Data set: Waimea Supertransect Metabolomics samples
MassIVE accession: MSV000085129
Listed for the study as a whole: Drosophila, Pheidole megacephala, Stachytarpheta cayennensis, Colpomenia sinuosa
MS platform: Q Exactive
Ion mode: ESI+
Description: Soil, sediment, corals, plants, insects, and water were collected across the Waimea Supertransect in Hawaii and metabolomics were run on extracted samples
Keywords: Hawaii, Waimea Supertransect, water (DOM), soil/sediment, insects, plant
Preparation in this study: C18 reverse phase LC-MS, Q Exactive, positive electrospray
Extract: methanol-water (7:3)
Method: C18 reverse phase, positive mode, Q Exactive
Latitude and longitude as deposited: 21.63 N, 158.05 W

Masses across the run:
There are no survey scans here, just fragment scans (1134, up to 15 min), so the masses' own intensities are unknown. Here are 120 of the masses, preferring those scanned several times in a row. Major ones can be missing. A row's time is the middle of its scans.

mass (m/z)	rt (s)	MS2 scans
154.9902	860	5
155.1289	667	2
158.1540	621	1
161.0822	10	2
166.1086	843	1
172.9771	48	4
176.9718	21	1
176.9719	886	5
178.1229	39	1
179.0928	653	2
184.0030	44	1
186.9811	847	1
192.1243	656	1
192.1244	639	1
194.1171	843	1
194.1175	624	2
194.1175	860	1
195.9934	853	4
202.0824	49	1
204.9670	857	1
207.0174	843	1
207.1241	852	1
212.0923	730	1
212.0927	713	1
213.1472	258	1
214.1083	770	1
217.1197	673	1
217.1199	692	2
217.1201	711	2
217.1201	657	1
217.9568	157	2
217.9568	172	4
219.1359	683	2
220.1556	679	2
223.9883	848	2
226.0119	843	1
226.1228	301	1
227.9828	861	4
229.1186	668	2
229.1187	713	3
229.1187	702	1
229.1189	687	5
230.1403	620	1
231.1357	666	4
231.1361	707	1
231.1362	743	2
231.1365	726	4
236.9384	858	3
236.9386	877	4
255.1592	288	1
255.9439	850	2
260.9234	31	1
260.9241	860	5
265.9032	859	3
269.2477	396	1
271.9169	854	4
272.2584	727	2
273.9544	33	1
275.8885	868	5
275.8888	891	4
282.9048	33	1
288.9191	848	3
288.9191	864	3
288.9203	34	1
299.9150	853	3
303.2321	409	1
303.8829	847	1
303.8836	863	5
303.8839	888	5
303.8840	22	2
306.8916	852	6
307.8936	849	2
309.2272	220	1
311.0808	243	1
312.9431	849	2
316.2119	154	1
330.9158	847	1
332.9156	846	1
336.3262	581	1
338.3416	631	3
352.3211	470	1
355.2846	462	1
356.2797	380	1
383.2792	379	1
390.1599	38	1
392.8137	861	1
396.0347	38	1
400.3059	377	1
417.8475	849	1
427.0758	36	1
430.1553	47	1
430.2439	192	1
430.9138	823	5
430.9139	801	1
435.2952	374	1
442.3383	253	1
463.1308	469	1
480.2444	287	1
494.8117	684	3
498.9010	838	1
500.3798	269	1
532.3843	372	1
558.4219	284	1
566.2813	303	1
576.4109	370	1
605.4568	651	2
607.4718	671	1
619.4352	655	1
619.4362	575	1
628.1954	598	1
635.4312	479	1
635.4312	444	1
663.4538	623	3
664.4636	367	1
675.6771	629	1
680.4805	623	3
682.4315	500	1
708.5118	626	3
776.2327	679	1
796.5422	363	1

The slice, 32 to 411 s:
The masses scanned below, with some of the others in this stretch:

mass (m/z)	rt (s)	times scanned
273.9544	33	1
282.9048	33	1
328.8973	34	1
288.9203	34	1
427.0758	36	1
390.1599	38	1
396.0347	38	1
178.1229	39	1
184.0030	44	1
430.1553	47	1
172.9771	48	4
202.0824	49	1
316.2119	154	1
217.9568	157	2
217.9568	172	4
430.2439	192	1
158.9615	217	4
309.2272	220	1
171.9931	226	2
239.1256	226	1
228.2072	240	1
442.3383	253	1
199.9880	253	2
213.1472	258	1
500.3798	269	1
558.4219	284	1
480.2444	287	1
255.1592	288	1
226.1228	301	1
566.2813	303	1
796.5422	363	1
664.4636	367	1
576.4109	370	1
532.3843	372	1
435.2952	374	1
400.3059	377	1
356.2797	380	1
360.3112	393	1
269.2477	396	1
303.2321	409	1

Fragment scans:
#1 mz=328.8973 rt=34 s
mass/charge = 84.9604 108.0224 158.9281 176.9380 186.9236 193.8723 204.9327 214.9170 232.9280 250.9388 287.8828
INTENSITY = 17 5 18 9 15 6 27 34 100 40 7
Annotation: Likely inorganic or metal-containing ion.

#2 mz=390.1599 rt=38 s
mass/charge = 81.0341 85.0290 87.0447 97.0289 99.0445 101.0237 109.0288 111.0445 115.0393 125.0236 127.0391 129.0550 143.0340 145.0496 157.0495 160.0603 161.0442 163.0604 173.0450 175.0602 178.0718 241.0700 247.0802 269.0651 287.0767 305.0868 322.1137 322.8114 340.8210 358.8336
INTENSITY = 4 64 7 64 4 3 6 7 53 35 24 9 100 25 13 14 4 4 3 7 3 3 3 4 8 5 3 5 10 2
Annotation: C13H28NO12+; most likely C13H24O12 as [M+NH4]+. No structure assigned. Class: Organooxygen compounds.
Annotated peaks:
- m/z 81.0341 C5H5O+
- m/z 85.0290 C4H5O2+
- m/z 87.0447 C4H7O2+
- m/z 97.0289 C5H5O2+
- m/z 109.0288 C6H5O2+
- m/z 111.0445 C6H7O2+
- m/z 115.0393 C5H7O3+
- m/z 125.0236 C6H5O3+
- m/z 127.0391 C6H7O3+
- m/z 129.0550 C6H9O3+
- m/z 143.0340 C6H7O4+
- m/z 145.0496 C6H9O4+
- m/z 157.0495 C7H9O4+
- m/z 160.0603 C6H10NO4+
- m/z 163.0604 C6H11O5+
- m/z 175.0602 C7H11O5+
- m/z 287.0767 C12H15O8+
- m/z 305.0868 C12H17O9+

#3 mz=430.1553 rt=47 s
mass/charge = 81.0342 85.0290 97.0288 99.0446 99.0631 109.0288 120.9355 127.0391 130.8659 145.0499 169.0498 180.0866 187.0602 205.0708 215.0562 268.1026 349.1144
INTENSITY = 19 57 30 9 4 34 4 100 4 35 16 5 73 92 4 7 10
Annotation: C15H28NO13+; most likely C15H24O13 as [M+NH4]+. No structure assigned. Class: Organooxygen compounds.
Annotated peaks:
- m/z 81.0342 C5H5O+
- m/z 85.0290 C4H5O2+
- m/z 97.0288 C5H5O2+
- m/z 99.0446 C5H7O2+
- m/z 109.0288 C6H5O2+
- m/z 127.0391 C6H7O3+
- m/z 145.0499 C6H9O4+
- m/z 169.0498 C8H9O4+
- m/z 180.0866 C6H14NO5+
- m/z 187.0602 C8H11O5+
- m/z 205.0708 C8H13O6+
- m/z 268.1026 C9H18NO8+
- m/z 349.1144 C14H21O10+

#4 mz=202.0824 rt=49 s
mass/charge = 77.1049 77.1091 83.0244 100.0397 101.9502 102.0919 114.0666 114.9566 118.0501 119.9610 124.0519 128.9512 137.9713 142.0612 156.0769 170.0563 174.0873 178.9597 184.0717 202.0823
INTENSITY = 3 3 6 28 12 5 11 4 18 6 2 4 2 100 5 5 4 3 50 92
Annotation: Neutral losses: H2O to 184.0717, C2H4O2 to 142.0612. Fragments with one fitting formula: 170.0563 C6H8N3O3+, 142.0612 C5H8N3O2+, 118.0501 C4H8NO3+, 114.0666 C4H8N3O+, 100.0397 C4H6NO2+, 83.0244 C3H3N2O+. Formula: undetermined. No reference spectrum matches.

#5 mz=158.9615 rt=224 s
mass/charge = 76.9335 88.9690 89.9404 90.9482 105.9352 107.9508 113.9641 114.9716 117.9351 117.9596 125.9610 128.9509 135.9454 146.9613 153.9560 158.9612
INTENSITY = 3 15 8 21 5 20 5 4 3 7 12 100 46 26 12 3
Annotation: Likely salt cluster ion.

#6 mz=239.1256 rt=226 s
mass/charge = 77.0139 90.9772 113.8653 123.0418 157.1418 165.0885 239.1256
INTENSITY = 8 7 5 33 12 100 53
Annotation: C11H20NaO4+; most likely C11H20O4 as [M+Na]+. No structure assigned.
Annotated peaks:
- m/z 123.0418 C5H8NaO2+
- m/z 165.0885 C8H14NaO2+
- m/z 239.1256 C11H20NaO4+ (precursor)

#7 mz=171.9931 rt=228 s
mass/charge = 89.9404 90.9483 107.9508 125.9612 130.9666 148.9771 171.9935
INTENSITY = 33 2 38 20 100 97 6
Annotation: Likely inorganic or metal-containing ion.

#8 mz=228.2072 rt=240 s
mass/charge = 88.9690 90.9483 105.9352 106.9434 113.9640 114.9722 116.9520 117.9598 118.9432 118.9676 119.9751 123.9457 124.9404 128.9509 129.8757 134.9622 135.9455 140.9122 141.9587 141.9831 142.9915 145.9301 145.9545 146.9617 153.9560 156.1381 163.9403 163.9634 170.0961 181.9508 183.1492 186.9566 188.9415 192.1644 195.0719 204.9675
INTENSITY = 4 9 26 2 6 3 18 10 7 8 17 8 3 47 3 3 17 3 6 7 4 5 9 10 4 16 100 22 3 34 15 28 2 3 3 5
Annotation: Likely inorganic or metal-containing ion.

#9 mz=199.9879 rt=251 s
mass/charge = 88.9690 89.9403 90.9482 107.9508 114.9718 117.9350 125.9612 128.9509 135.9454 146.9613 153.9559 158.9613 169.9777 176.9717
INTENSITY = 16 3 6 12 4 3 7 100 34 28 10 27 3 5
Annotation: Likely inorganic or metal-containing ion.

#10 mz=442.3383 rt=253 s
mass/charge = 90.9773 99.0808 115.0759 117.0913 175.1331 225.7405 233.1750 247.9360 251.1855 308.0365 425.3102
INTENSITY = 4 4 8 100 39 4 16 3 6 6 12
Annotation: [M+NH4]+ of C21H44O8; best candidate, uncertain: PPG (7), CC(O)COC(C)COC(C)COC(C)COC(C)COC(C)COC(C)CO. Class: Organooxygen compounds.
Candidates for C21H44O8 [M+NH4]+, with the chance of each:
- PPG (7), CC(O)COC(C)COC(C)COC(C)COC(C)COC(C)COC(C)CO 68%
- CC(O)COCC(C)OCC(C)OCC(C)OCC(C)OCC(C)OCC(C)O 4%
- something else 28%
Annotated peaks:
- m/z 115.0759 C6H11O2+
- m/z 117.0913 C6H13O2+
- m/z 175.1331 C9H19O3+
- m/z 233.1750 C12H25O4+
- m/z 251.1855 C12H27O5+
- m/z 425.3102 C21H45O8+

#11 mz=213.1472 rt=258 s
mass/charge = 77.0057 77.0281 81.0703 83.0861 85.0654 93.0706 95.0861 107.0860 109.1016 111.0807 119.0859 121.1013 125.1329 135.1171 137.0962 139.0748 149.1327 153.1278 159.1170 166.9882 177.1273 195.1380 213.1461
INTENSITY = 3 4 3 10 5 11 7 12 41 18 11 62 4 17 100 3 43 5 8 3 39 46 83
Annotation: Neutral losses: H2O to 195.1380, 2 H2O to 177.1273, CH2O2 + H2O to 149.1327. Fragments with one fitting formula: 153.1278 C10H17O+, 149.1327 C11H17+, 137.0962 C9H13O+, 135.1171 C10H15+, 121.1013 C9H13+, 111.0807 C7H11O+, 109.1016 C8H13+, 107.0860 C8H11+, 95.0861 C7H11+, 93.0706 C7H9+, 85.0654 C5H9O+, 83.0861 C6H11+. Formula: undetermined. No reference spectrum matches.

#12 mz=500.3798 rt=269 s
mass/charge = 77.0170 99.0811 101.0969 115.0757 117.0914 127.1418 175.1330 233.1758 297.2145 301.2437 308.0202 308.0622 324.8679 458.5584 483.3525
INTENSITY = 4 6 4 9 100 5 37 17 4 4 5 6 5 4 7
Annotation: [M+NH4]+ of C24H50O9; best candidate, uncertain: PPG (8), CC(O)COC(C)COC(C)COC(C)COC(C)COC(C)COC(C)COC(C)CO. Class: Organooxygen compounds.
Candidates for C24H50O9 [M+NH4]+, with the chance of each:
- PPG (8), CC(O)COC(C)COC(C)COC(C)COC(C)COC(C)COC(C)COC(C)CO 64%
- OCCCOCCCOCCCOCCCOCCCOCCCOCCCOCCCO 5%
- CC(O)COC(C)COC(C)COC(C)COCC(C)OCC(C)OCC(C)OCC(C)O 4%
- something else 27%
Annotated peaks:
- m/z 99.0811 C6H11O+
- m/z 101.0969 C6H13O+
- m/z 115.0757 C6H11O2+
- m/z 117.0914 C6H13O2+
- m/z 175.1330 C9H19O3+
- m/z 233.1758 C12H25O4+
- m/z 483.3525 C24H51O9+

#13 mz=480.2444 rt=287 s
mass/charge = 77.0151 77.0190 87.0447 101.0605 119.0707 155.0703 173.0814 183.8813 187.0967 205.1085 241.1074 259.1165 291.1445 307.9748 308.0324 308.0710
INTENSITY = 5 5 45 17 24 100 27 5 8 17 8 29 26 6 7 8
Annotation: C21H38NO11+; most likely C21H34O11 as [M+NH4]+. No structure assigned. Class: Carboxylic acids and derivatives.
Candidates for C21H34O11 [M+NH4]+, with the chance of each:
- COC(=O)CC(C)OC(=O)CC(C)OC(=O)CC(C)OC(=O)CC(C)OC(=O)CC(C)O (in silico) 18%
- something else 82%
Annotated peaks:
- m/z 87.0447 C4H7O2+
- m/z 101.0605 C5H9O2+
- m/z 119.0707 C5H11O3+
- m/z 155.0703 C8H11O3+
- m/z 173.0814 C8H13O4+
- m/z 187.0967 C9H15O4+
- m/z 205.1085 C9H17O5+
- m/z 241.1074 C12H17O5+
- m/z 291.1445 C13H23O7+

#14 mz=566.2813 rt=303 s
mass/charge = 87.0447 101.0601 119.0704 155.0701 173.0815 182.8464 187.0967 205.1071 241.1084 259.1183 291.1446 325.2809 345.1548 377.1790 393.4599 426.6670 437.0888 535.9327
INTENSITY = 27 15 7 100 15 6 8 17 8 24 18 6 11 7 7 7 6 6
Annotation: C25H44NO13+; most likely C25H40O13 as [M+NH4]+. No structure assigned. Class: Carboxylic acids and derivatives.
Candidates for C25H40O13 [M+NH4]+, with the chance of each:
- COC(=O)CC(C)OC(=O)CC(C)OC(=O)CC(C)OC(=O)CC(C)OC(=O)CC(C)OC(=O)CC(C)O (in silico) 16%
- something else 84%
Annotated peaks:
- m/z 87.0447 C4H7O2+
- m/z 101.0601 C5H9O2+
- m/z 119.0704 C5H11O3+
- m/z 155.0701 C8H11O3+
- m/z 173.0815 C8H13O4+
- m/z 187.0967 C9H15O4+
- m/z 205.1071 C9H17O5+
- m/z 241.1084 C12H17O5+
- m/z 259.1183 C12H19O6+
- m/z 291.1446 C13H23O7+
- m/z 345.1548 C16H25O8+

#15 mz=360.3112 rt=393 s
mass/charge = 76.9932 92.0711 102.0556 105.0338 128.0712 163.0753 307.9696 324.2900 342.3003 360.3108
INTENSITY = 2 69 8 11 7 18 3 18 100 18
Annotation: C20H42NO4+; most likely C20H41NO4 as [M+H]+. No structure assigned.
Annotated peaks:
- m/z 92.0711 C3H10NO2+
- m/z 102.0556 C4H8NO2+
- m/z 105.0338 C7H5O+
- m/z 128.0712 C6H10NO2+
- m/z 324.2900 C20H38NO2+
- m/z 342.3003 C20H40NO3+
- m/z 360.3108 C20H42NO4+ (precursor)

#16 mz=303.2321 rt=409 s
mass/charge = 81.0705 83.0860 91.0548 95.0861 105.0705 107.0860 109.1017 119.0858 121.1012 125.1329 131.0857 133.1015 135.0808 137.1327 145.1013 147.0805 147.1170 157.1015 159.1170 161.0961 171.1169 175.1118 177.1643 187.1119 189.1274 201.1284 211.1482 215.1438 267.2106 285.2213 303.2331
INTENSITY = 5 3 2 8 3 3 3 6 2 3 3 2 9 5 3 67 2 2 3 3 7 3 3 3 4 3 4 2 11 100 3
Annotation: Composition C20H31O2+; not identified further.
Annotated peaks:
- m/z 81.0705 C6H9+
- m/z 95.0861 C7H11+
- m/z 119.0858 C9H11+
- m/z 135.0808 C9H11O+
- m/z 137.1327 C10H17+
- m/z 147.0805 C10H11O+
- m/z 171.1169 C13H15+
- m/z 267.2106 C20H27+
- m/z 285.2213 C20H29O+
- m/z 303.2331 C20H31O2+ (precursor)

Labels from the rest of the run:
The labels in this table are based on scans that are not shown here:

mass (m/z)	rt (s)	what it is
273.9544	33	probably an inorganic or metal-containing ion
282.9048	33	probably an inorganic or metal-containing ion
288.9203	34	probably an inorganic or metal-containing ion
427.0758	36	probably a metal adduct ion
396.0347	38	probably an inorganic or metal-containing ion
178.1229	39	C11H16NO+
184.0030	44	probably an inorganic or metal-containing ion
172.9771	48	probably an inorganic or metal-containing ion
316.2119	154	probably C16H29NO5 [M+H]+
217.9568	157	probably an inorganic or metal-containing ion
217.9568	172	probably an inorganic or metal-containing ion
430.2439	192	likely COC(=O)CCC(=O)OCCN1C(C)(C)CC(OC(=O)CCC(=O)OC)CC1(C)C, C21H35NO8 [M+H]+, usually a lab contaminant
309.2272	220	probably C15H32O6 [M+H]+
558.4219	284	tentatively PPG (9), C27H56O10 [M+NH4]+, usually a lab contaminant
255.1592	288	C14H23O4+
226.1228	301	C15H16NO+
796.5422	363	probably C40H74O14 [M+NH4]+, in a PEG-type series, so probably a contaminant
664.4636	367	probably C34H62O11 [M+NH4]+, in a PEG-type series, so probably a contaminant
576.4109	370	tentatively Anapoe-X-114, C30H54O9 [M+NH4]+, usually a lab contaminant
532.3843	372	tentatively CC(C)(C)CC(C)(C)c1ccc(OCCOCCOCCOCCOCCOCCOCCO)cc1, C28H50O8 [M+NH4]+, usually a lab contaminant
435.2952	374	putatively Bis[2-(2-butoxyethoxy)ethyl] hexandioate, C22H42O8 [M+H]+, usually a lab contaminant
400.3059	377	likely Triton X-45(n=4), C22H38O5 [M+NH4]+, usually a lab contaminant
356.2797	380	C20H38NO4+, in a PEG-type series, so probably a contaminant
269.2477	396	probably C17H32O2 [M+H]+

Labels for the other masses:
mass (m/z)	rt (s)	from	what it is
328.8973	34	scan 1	probably an inorganic or metal-containing ion
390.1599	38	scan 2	probably C13H24O12 [M+NH4]+
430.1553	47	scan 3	probably C15H24O13 [M+NH4]+
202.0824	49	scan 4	unlabelled
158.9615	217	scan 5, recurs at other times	probably a salt cluster ion (perhaps background, or a peak's tail)
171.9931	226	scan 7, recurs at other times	probably an inorganic or metal-containing ion (perhaps background, or a peak's tail)
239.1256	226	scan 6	probably C11H20O4 [M+Na]+
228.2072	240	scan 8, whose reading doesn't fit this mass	unlabelled
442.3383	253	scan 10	tentatively PPG (7), C21H44O8 [M+NH4]+, usually a lab contaminant
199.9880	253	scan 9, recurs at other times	probably an inorganic or metal-containing ion (perhaps background, or a peak's tail)
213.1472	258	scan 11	unlabelled
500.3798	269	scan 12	tentatively PPG (8), C24H50O9 [M+NH4]+, usually a lab contaminant
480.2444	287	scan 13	probably C21H34O11 [M+NH4]+
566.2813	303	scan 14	probably C25H40O13 [M+NH4]+
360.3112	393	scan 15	probably C20H41NO4 [M+H]+
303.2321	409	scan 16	C20H31O2+